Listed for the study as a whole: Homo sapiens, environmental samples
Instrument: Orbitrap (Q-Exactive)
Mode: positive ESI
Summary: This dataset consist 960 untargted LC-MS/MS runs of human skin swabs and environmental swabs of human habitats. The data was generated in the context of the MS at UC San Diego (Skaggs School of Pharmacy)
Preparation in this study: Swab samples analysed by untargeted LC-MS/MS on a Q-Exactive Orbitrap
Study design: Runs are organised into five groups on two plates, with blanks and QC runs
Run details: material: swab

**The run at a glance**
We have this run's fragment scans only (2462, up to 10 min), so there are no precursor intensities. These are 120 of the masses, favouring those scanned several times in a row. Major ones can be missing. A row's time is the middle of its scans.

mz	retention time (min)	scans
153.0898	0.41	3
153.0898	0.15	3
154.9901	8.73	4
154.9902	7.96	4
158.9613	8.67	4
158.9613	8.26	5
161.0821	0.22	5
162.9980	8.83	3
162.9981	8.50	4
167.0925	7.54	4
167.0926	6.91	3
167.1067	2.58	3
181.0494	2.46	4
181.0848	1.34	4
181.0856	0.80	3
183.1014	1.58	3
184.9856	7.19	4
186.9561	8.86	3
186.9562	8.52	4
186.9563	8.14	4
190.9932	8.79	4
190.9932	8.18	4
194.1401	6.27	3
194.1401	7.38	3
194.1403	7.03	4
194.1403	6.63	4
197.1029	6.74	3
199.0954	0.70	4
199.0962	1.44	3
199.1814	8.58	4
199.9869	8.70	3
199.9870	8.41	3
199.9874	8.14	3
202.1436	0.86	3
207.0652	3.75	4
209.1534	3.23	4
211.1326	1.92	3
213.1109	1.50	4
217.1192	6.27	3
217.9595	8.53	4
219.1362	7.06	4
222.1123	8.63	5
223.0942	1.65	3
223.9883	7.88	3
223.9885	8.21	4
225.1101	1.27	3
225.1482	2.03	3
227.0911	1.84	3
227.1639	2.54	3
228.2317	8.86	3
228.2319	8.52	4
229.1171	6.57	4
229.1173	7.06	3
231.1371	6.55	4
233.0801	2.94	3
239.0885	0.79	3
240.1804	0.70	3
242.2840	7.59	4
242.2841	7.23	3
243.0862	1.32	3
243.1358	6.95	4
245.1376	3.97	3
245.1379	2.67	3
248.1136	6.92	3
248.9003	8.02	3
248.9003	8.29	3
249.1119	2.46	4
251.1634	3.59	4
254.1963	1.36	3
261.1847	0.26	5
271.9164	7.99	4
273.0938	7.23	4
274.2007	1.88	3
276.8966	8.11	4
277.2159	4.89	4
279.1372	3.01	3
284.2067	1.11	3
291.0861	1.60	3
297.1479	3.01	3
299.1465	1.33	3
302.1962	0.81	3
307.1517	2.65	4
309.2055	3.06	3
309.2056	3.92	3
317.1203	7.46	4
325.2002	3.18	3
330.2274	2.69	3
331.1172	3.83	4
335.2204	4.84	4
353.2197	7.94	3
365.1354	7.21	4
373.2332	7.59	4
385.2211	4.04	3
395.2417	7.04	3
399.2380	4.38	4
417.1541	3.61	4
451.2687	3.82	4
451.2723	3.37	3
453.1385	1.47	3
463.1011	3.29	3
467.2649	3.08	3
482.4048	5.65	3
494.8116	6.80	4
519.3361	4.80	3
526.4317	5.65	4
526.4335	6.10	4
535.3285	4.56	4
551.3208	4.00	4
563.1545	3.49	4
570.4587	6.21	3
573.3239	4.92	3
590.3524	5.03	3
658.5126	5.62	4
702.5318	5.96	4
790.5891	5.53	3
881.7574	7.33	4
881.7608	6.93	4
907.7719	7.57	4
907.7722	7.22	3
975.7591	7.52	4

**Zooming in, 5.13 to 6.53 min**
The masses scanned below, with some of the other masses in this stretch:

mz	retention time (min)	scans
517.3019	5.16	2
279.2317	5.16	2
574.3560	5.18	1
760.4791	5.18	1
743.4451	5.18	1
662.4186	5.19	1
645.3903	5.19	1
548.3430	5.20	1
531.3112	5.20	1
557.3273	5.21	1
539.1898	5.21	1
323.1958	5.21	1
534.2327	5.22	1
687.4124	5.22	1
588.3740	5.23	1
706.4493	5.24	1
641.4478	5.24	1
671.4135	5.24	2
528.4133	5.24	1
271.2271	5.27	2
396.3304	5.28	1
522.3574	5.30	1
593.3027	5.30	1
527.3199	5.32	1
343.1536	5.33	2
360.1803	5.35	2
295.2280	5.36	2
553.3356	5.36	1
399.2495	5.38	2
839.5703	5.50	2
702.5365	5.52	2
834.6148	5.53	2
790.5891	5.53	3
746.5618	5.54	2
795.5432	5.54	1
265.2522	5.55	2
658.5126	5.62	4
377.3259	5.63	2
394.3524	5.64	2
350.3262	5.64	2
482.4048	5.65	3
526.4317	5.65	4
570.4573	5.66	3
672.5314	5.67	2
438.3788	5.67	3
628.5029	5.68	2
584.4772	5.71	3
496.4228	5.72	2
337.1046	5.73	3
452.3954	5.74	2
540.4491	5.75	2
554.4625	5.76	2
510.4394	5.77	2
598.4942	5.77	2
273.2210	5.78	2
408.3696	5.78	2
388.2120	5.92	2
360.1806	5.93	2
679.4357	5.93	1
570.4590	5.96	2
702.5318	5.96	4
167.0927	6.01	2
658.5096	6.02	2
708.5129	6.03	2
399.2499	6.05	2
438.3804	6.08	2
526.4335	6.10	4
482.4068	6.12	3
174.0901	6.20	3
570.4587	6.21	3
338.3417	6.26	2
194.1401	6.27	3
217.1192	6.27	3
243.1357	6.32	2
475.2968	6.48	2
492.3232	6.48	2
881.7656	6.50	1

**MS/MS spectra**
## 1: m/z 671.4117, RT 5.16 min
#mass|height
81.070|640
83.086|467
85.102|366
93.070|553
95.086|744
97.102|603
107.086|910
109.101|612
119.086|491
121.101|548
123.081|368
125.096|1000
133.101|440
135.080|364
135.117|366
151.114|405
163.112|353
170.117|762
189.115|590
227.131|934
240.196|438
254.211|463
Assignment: By mass alone: 163.112 C11H15O+, 135.117 C10H15+, 133.101 C10H13+, 119.086 C9H11+, 109.101 C8H13+, 107.086 C8H11+, 97.102 C7H13+, 95.086 C7H11+, 93.070 C7H9+, 85.102 C6H13+, 83.086 C6H11+, 81.070 C6H9+. Ranked ion formulas (unconfirmed): C34H59N2O11+ 0.20. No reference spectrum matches.

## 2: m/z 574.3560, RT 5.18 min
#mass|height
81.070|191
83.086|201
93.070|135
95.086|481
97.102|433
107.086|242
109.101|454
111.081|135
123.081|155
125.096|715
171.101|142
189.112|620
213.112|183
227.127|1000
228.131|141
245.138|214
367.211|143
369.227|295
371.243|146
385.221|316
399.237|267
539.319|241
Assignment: Mass differences fit H2O + NH3 to 539.319. By mass alone: 171.101 C9H15O3+, 111.081 C7H11O+, 109.101 C8H13+, 107.086 C8H11+, 97.102 C7H13+, 95.086 C7H11+, 93.070 C7H9+, 83.086 C6H11+, 81.070 C6H9+. Formula: undetermined. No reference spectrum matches.

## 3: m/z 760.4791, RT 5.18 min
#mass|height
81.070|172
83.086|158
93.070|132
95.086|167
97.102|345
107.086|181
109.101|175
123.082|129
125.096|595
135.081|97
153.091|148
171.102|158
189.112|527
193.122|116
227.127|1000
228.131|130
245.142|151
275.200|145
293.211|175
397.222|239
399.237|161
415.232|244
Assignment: By mass alone: 171.102 C9H15O3+, 109.101 C8H13+, 107.086 C8H11+, 97.102 C7H13+, 95.086 C7H11+, 93.070 C7H9+, 83.086 C6H11+, 81.070 C6H9+. Formula: undetermined. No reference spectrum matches.

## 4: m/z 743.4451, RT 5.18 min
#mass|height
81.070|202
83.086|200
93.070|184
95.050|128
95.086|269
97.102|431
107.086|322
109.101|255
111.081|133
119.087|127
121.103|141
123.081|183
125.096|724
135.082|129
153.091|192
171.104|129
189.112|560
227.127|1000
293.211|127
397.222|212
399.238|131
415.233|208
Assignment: By mass alone: 111.081 C7H11O+, 109.101 C8H13+, 107.086 C8H11+, 97.102 C7H13+, 95.086 C7H11+, 95.050 C6H7O+, 93.070 C7H9+, 83.086 C6H11+, 81.070 C6H9+. Formula: undetermined. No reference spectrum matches.

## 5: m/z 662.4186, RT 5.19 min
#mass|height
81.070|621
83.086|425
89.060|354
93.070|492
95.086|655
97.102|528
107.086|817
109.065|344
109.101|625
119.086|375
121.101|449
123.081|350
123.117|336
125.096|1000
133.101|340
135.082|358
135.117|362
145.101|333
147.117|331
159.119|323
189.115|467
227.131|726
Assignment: By mass alone: 147.117 C11H15+, 145.101 C11H13+, 135.117 C10H15+, 133.101 C10H13+, 123.117 C9H15+, 119.086 C9H11+, 109.101 C8H13+, 109.065 C7H9O+, 107.086 C8H11+, 97.102 C7H13+, 95.086 C7H11+, 93.070 C7H9+, 89.060 C4H9O2+, 83.086 C6H11+, 81.070 C6H9+. Formula: undetermined. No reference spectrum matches.

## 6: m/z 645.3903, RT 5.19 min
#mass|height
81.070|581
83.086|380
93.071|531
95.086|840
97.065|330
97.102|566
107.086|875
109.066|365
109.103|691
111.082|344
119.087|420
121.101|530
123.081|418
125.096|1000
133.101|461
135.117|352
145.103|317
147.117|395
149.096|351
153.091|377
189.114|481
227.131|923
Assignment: By mass alone: 149.096 C10H13O+, 147.117 C11H15+, 135.117 C10H15+, 133.101 C10H13+, 107.086 C8H11+, 97.102 C7H13+, 97.065 C6H9O+, 95.086 C7H11+, 83.086 C6H11+, 81.070 C6H9+. Formula: undetermined. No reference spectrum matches.

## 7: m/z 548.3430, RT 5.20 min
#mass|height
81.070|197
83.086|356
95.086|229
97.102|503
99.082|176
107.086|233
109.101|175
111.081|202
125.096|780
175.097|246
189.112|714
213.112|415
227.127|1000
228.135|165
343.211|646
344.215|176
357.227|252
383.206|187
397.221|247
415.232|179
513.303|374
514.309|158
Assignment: Best ion formula, uncertain: C27H50NO10+.
Peak assignments:
357.227: C19H33O6+
343.211: C18H31O6+
227.127: C12H19O4+
213.112: C11H17O4+
189.112: C9H17O4+
175.097: C8H15O4+
111.081: C7H11O+
109.101: C8H13+
107.086: C8H11+
97.102: C7H13+
95.086: C7H11+
83.086: C6H11+
81.070: C6H9+

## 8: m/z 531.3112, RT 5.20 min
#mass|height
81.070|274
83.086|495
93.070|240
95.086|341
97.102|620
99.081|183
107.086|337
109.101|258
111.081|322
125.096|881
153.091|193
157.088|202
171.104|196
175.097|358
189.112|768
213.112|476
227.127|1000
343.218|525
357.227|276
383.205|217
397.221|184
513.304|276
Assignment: By mass alone: 111.081 C7H11O+, 109.101 C8H13+, 107.086 C8H11+, 99.081 C6H11O+, 97.102 C7H13+, 95.086 C7H11+, 93.070 C7H9+, 83.086 C6H11+, 81.070 C6H9+. Formula: undetermined. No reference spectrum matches.

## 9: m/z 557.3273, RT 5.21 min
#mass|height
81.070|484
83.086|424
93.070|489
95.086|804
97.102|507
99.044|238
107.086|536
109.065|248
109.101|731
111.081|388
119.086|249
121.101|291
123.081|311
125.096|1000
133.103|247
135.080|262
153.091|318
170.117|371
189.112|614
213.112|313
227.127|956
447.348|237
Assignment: By mass alone: 170.117 C9H16NO2+, 119.086 C9H11+, 111.081 C7H11O+, 109.101 C8H13+, 109.065 C7H9O+, 107.086 C8H11+, 99.044 C5H7O2+, 97.102 C7H13+, 95.086 C7H11+, 93.070 C7H9+, 83.086 C6H11+, 81.070 C6H9+. Ranked ion formulas (unconfirmed): C24H49N2O12+ 0.34. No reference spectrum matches.

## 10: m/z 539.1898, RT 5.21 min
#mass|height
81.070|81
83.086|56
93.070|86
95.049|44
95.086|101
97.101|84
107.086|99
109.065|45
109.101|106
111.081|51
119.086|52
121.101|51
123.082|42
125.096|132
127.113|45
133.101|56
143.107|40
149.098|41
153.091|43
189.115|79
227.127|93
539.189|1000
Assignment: Best ion formula, uncertain: C27H32NaO10+. This ion alone may not settle the call.
Peak assignments:
539.189: C27H32NaO10+ (precursor)
227.127: C12H19O4+
153.091: C9H13O2+
143.107: C8H15O2+
133.101: C10H13+
119.086: C9H11+
111.081: C7H11O+
109.101: C8H13+
109.065: C7H9O+
107.086: C8H11+
97.101: C7H13+
95.086: C7H11+
95.049: C6H7O+
93.070: C7H9+
83.086: C6H11+
81.070: C6H9+

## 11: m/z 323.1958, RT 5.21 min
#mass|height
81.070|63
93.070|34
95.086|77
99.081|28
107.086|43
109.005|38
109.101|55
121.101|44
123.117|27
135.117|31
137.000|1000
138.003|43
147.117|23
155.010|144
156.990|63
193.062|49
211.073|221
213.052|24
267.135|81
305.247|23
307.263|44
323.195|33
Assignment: Composition C17H27N2O4+; not identified further. A better scan would help confirm this. Much of the strong signal is not assigned to this ion.

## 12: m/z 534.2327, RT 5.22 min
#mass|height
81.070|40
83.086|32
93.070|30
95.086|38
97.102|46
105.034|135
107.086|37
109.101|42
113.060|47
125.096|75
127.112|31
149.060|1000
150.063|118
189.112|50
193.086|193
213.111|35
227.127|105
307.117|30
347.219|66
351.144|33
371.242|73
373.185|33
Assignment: Best ion formula, uncertain: C27H36NO10+.
Peak assignments:
227.127: C12H19O4+
193.086: C11H13O3+
189.112: C9H17O4+
149.060: C9H9O2+
113.060: C6H9O2+
109.101: C8H13+
105.034: C7H5O+
97.102: C7H13+
Candidates for C27H32O10 [M+NH4]+, with the chance of each:
0.14 O=C(CCCC(=O)OCCOCCOC(=O)c1ccccc1)OCCOCCOC(=O)c1ccccc1 (in silico)
0.86 other

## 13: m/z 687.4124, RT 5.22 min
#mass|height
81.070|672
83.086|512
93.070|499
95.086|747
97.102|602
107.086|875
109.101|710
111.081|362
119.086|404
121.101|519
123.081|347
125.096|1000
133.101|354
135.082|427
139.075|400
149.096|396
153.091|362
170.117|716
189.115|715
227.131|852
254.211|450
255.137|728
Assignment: By mass alone: 170.117 C9H16NO2+, 149.096 C10H13O+, 133.101 C10H13+, 119.086 C9H11+, 111.081 C7H11O+, 109.101 C8H13+, 107.086 C8H11+, 97.102 C7H13+, 95.086 C7H11+, 93.070 C7H9+, 83.086 C6H11+, 81.070 C6H9+. Formula: undetermined. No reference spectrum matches.

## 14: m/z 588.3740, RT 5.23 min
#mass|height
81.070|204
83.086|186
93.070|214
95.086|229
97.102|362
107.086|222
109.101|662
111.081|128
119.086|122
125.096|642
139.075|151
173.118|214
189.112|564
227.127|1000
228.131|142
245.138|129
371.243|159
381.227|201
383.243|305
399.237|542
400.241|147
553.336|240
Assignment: Best ion formula, uncertain: C30H54NO10+.
Peak assignments:
553.336: C30H49O9+ loss of H2O + NH3
399.237: C21H35O7+
383.243: C21H35O6+
381.227: C21H33O6+
371.243: C20H35O6+
227.127: C12H19O4+
189.112: C9H17O4+
173.118: C9H17O3+
139.075: C8H11O2+
119.086: C9H11+
111.081: C7H11O+
109.101: C8H13+
107.086: C8H11+
97.102: C7H13+
95.086: C7H11+
93.070: C7H9+
83.086: C6H11+
81.070: C6H9+

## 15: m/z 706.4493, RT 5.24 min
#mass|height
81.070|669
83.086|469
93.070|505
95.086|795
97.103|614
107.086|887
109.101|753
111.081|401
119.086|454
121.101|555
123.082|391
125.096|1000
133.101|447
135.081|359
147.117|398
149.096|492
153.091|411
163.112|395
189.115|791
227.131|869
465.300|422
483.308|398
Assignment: By mass alone: 163.112 C11H15O+, 149.096 C10H13O+, 147.117 C11H15+, 133.101 C10H13+, 119.086 C9H11+, 111.081 C7H11O+, 109.101 C8H13+, 107.086 C8H11+, 95.086 C7H11+, 93.070 C7H9+, 83.086 C6H11+, 81.070 C6H9+. Formula: undetermined. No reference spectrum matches.

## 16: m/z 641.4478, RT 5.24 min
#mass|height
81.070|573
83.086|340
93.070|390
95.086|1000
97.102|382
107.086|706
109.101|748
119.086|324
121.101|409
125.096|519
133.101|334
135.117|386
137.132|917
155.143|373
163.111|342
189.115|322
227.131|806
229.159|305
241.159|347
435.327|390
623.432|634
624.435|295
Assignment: Best ion formula, uncertain: C32H65O12+. A better scan would help confirm this.
Peak assignments:
241.159: C17H21O+
229.159: C16H21O+
163.111: C11H15O+
155.143: C10H19O+
137.132: C10H17+
135.117: C10H15+
133.101: C10H13+
119.086: C9H11+
109.101: C8H13+
107.086: C8H11+
97.102: C7H13+
95.086: C7H11+
93.070: C7H9+
83.086: C6H11+
81.070: C6H9+
Candidates for C32H64O12 [M+H]+, with the chance of each:
0.48 CCCCCCCCCCCC(=O)OCCOCCOCCOCCOCCOCCOCCOCCOCCOCCO
0.52 other

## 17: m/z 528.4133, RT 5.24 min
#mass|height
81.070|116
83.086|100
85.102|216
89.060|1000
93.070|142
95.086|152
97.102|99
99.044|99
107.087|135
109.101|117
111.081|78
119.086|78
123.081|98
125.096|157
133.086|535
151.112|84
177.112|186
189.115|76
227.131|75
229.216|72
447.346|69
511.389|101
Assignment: Mass differences fit NH3 to 511.389. By mass alone: 151.112 C10H15O+, 133.086 C6H13O3+, 119.086 C9H11+, 111.081 C7H11O+, 109.101 C8H13+, 99.044 C5H7O2+, 97.102 C7H13+, 95.086 C7H11+, 93.070 C7H9+, 89.060 C4H9O2+, 85.102 C6H13+, 83.086 C6H11+, 81.070 C6H9+. Formula: undetermined. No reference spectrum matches.

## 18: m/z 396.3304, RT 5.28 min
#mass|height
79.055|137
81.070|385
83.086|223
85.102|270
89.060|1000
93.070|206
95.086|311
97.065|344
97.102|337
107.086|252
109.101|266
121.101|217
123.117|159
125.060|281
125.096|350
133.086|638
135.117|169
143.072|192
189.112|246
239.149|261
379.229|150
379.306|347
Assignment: Best ion formula, uncertain: C20H46NO6+. A better scan would help confirm this.
Peak assignments:
379.306: C20H43O6+ loss of NH3
239.149: C10H23O6+
189.112: C9H17O4+
135.117: C10H15+
133.086: C6H13O3+
125.060: C7H9O2+
123.117: C9H15+
109.101: C8H13+
107.086: C8H11+
97.102: C7H13+
97.065: C6H9O+
95.086: C7H11+
93.070: C7H9+
89.060: C4H9O2+
85.102: C6H13+
83.086: C6H11+
81.070: C6H9+
79.055: C6H7+
Candidates for C20H42O6 [M+NH4]+, with the chance of each:
0.21 2-[2-[2-[2-(2-decoxyethoxy)ethoxy]ethoxy]ethoxy]ethanol, CCCCCCCCCCOCCOCCOCCOCCOCCO
0.79 other

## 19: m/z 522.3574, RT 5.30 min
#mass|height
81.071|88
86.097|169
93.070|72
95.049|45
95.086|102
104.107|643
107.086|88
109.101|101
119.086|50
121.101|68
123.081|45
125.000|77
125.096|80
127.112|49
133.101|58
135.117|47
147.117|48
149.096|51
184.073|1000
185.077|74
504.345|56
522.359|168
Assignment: Best ion formula, uncertain: C26H53NO7P+. A better scan would help confirm this.
Peak assignments:
522.359: C26H53NO7P+ (precursor)
504.345: C26H51NO6P+ loss of H2O
184.073: C5H15NO4P+
149.096: C10H13O+
147.117: C11H15+
135.117: C10H15+
133.101: C10H13+
127.112: C8H15O+
125.000: C2H6O4P+
119.086: C9H11+
109.101: C8H13+
107.086: C8H11+
104.107: C5H14NO+
95.086: C7H11+
95.049: C6H7O+
93.070: C7H9+
86.097: C5H12N+
81.071: C6H9+

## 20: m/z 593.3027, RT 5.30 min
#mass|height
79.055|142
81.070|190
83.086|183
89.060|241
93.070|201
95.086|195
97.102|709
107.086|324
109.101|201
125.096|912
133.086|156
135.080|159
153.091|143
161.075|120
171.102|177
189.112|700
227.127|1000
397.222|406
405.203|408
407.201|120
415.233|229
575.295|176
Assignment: By mass alone: 171.102 C9H15O3+, 133.086 C6H13O3+, 109.101 C8H13+, 107.086 C8H11+, 97.102 C7H13+, 95.086 C7H11+, 93.070 C7H9+, 89.060 C4H9O2+, 83.086 C6H11+, 81.070 C6H9+, 79.055 C6H7+. Ranked ion formulas (unconfirmed): C25H45N4O12+ 0.32. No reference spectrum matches.

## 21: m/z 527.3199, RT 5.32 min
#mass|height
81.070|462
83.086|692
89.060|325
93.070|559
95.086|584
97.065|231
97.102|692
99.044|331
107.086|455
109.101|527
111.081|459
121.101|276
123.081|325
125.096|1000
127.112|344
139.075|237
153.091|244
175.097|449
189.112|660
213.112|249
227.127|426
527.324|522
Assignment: By mass alone: 127.112 C8H15O+, 111.081 C7H11O+, 109.101 C8H13+, 107.086 C8H11+, 99.044 C5H7O2+, 97.102 C7H13+, 97.065 C6H9O+, 95.086 C7H11+, 93.070 C7H9+, 89.060 C4H9O2+, 83.086 C6H11+, 81.070 C6H9+. Ranked ion formulas (unconfirmed): C28H47O9+ 0.33. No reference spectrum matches.

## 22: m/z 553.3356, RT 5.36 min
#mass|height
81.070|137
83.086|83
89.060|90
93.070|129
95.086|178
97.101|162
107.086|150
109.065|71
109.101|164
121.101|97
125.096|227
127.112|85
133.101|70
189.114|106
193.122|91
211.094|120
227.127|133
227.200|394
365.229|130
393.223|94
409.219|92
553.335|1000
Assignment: Best ion formula, uncertain: C28H50NaO9+.
Peak assignments:
553.335: C28H50NaO9+ (precursor)
409.219: C20H34NaO7+
365.229: C19H34NaO5+
227.200: C14H27O2+
227.127: C12H19O4+
211.094: C9H16NaO4+
193.122: C12H17O2+
133.101: C10H13+
127.112: C8H15O+
109.101: C8H13+
109.065: C7H9O+
107.086: C8H11+
97.101: C7H13+
95.086: C7H11+
93.070: C7H9+
89.060: C4H9O2+
83.086: C6H11+
81.070: C6H9+

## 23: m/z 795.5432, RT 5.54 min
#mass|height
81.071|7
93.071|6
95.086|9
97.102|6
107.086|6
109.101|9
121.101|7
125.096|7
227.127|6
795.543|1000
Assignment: Best ion formula, uncertain: C39H80NaO14+. This ion alone may not settle the call.
Peak assignments:
795.543: C39H80NaO14+ (precursor)
109.101: C8H13+
107.086: C8H11+
95.086: C7H11+
93.071: C7H9+
81.071: C6H9+

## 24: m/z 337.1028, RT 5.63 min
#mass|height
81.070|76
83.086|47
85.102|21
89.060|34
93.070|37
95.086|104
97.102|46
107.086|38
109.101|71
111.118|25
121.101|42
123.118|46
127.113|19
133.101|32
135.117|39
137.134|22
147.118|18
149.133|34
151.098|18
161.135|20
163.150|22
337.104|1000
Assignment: Best ion formula, uncertain: C18H18NaO5+. A better scan would help confirm this.
Peak assignments:
337.104: C18H18NaO5+ (precursor)
135.117: C10H15+
133.101: C10H13+
109.101: C8H13+
107.086: C8H11+
97.102: C7H13+
95.086: C7H11+
93.070: C7H9+
83.086: C6H11+
81.070: C6H9+

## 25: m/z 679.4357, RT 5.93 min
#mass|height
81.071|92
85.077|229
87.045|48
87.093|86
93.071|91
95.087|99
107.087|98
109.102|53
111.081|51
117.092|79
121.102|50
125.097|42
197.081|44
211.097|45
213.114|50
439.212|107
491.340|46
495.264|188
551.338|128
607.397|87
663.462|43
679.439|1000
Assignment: Best ion formula, uncertain: C36H64NaO10+. This ion alone may not settle the call.

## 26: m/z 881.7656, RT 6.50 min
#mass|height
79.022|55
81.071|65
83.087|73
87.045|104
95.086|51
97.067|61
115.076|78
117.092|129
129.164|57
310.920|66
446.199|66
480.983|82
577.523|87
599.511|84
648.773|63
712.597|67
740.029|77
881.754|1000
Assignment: Best ion formula, uncertain: C53H102NO8+. What was isolated is the M+1 isotope of that ion.

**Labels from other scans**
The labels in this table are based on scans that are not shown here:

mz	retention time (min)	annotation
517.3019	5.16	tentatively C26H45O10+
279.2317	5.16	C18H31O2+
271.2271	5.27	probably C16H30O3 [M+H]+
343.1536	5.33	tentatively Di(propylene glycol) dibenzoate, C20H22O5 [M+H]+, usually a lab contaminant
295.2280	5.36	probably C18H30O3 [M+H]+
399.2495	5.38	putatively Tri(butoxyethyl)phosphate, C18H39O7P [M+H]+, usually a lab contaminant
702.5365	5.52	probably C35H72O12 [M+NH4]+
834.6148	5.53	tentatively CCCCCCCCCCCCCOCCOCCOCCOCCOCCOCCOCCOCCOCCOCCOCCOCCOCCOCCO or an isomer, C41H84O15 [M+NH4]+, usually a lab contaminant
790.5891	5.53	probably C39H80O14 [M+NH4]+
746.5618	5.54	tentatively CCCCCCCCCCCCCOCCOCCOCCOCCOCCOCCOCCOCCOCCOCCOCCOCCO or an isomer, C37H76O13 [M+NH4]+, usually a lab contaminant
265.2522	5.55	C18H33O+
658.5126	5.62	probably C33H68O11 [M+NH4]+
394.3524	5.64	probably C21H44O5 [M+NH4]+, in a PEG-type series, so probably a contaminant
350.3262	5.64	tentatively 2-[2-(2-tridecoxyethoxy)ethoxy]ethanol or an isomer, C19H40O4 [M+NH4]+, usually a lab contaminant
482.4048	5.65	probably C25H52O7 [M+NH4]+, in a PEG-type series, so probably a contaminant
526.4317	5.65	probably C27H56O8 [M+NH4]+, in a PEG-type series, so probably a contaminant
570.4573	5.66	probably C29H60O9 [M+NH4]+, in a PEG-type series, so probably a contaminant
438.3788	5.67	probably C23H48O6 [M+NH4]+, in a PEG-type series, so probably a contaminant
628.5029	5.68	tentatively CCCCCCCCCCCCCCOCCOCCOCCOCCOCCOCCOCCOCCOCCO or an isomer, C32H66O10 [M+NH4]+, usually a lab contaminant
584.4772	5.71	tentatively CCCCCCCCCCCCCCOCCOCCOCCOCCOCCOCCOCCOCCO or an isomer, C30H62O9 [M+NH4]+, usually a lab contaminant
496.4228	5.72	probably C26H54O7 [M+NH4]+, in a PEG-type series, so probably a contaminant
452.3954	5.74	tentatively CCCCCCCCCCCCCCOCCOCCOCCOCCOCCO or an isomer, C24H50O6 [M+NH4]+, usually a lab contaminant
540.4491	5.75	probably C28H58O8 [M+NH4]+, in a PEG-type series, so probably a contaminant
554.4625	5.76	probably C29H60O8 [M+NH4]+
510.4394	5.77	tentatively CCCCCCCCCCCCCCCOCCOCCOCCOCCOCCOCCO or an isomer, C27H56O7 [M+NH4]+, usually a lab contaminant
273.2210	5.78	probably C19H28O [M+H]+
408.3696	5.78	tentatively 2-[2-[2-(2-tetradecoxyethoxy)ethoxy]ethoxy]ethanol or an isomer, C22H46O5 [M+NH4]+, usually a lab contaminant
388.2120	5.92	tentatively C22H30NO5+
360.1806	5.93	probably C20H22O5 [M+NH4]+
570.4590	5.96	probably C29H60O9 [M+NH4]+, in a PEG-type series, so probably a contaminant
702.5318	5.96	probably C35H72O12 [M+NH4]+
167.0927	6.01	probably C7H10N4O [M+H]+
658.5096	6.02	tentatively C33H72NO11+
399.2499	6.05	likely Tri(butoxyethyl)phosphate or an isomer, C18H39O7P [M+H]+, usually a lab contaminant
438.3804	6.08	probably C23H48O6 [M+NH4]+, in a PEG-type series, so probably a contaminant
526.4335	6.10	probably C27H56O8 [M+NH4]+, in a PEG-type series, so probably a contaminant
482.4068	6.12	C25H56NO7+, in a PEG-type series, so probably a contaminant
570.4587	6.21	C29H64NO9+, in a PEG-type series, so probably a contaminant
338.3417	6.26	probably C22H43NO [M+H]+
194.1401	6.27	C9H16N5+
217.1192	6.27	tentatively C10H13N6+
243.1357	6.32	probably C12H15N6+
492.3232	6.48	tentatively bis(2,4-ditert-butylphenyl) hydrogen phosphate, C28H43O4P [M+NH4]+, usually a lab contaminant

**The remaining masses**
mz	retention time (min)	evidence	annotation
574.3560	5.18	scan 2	unassigned
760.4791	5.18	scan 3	unassigned
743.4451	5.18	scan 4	unassigned
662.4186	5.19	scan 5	unassigned
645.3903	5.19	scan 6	unassigned
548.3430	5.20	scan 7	tentatively C27H50NO10+
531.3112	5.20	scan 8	unassigned
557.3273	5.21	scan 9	unassigned
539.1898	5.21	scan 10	tentatively C27H32NaO10+
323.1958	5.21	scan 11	probably C17H27N2O4+ (the spectrum may be mixed)
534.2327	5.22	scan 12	tentatively C27H36NO10+
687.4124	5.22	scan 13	unassigned
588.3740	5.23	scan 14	tentatively C30H54NO10+
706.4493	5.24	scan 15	unassigned
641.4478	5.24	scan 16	tentatively C32H65O12+
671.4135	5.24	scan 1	unassigned
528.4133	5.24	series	probably a PEG-type polymer or detergent, in a series 44.026 Da apart in neutral mass
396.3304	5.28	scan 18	tentatively C20H46NO6+, in a PEG-type series, so probably a contaminant
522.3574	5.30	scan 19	tentatively C26H53NO7P+
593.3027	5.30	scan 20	unassigned
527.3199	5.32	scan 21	unassigned
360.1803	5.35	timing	probably [M+NH4]+ of the molecule that gives 343.1536 (tentatively Di(propylene glycol) dibenzoate), usually a lab contaminant
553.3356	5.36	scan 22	tentatively C28H50NaO9+
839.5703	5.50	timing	probably [M+Na]+ of the molecule that gives 834.6148 (C41H84O15), usually a lab contaminant
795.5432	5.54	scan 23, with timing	probably [M+Na]+ of the molecule that gives 790.5891 (C39H80O14)
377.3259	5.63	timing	probably [M+H]+ of the molecule that gives 394.3524 (C21H44O5), in a PEG-type series, so probably a contaminant
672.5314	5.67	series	probably a PEG-type polymer or detergent, in a series 44.026 Da apart in neutral mass
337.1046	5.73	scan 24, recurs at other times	tentatively C18H18NaO5+ (perhaps background, or a peak's tail)
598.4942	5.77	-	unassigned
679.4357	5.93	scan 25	tentatively C36H64NaO10+
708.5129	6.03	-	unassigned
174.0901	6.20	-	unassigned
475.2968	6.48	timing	probably [M+H]+ of the molecule that gives 492.3232 (C28H43O4P), usually a lab contaminant
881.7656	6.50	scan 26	perhaps an isotope peak of C53H102NO8+

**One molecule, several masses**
- At 5.33 min, 2 masses probably come from one molecule, tentatively Di(propylene glycol) dibenzoate (C20H22O5), usually a lab contaminant: 343.1536 [M+H]+ and 360.1803 [M+NH4]+.
- At 5.53 min, 2 masses probably come from one molecule, tentatively CCCCCCCCCCCCCOCCOCCOCCOCCOCCOCCOCCOCCOCCOCCOCCOCCOCCOCCO or an isomer (C41H84O15), usually a lab contaminant: 834.6148 [M+NH4]+ and 839.5703 [M+Na]+.
- At 5.53 min, 2 masses probably come from one molecule, C39H80O14: 790.5891 [M+NH4]+ and 795.5432 [M+Na]+.
- At 5.64 min, 2 masses probably come from one molecule, C21H44O5, in a PEG-type series, so probably a contaminant: 394.3524 [M+NH4]+ and 377.3259 [M+H]+.
- At 6.48 min, 2 masses probably come from one molecule, tentatively bis(2,4-ditert-butylphenyl) hydrogen phosphate (C28H43O4P), usually a lab contaminant: 492.3232 [M+NH4]+ and 475.2968 [M+H]+.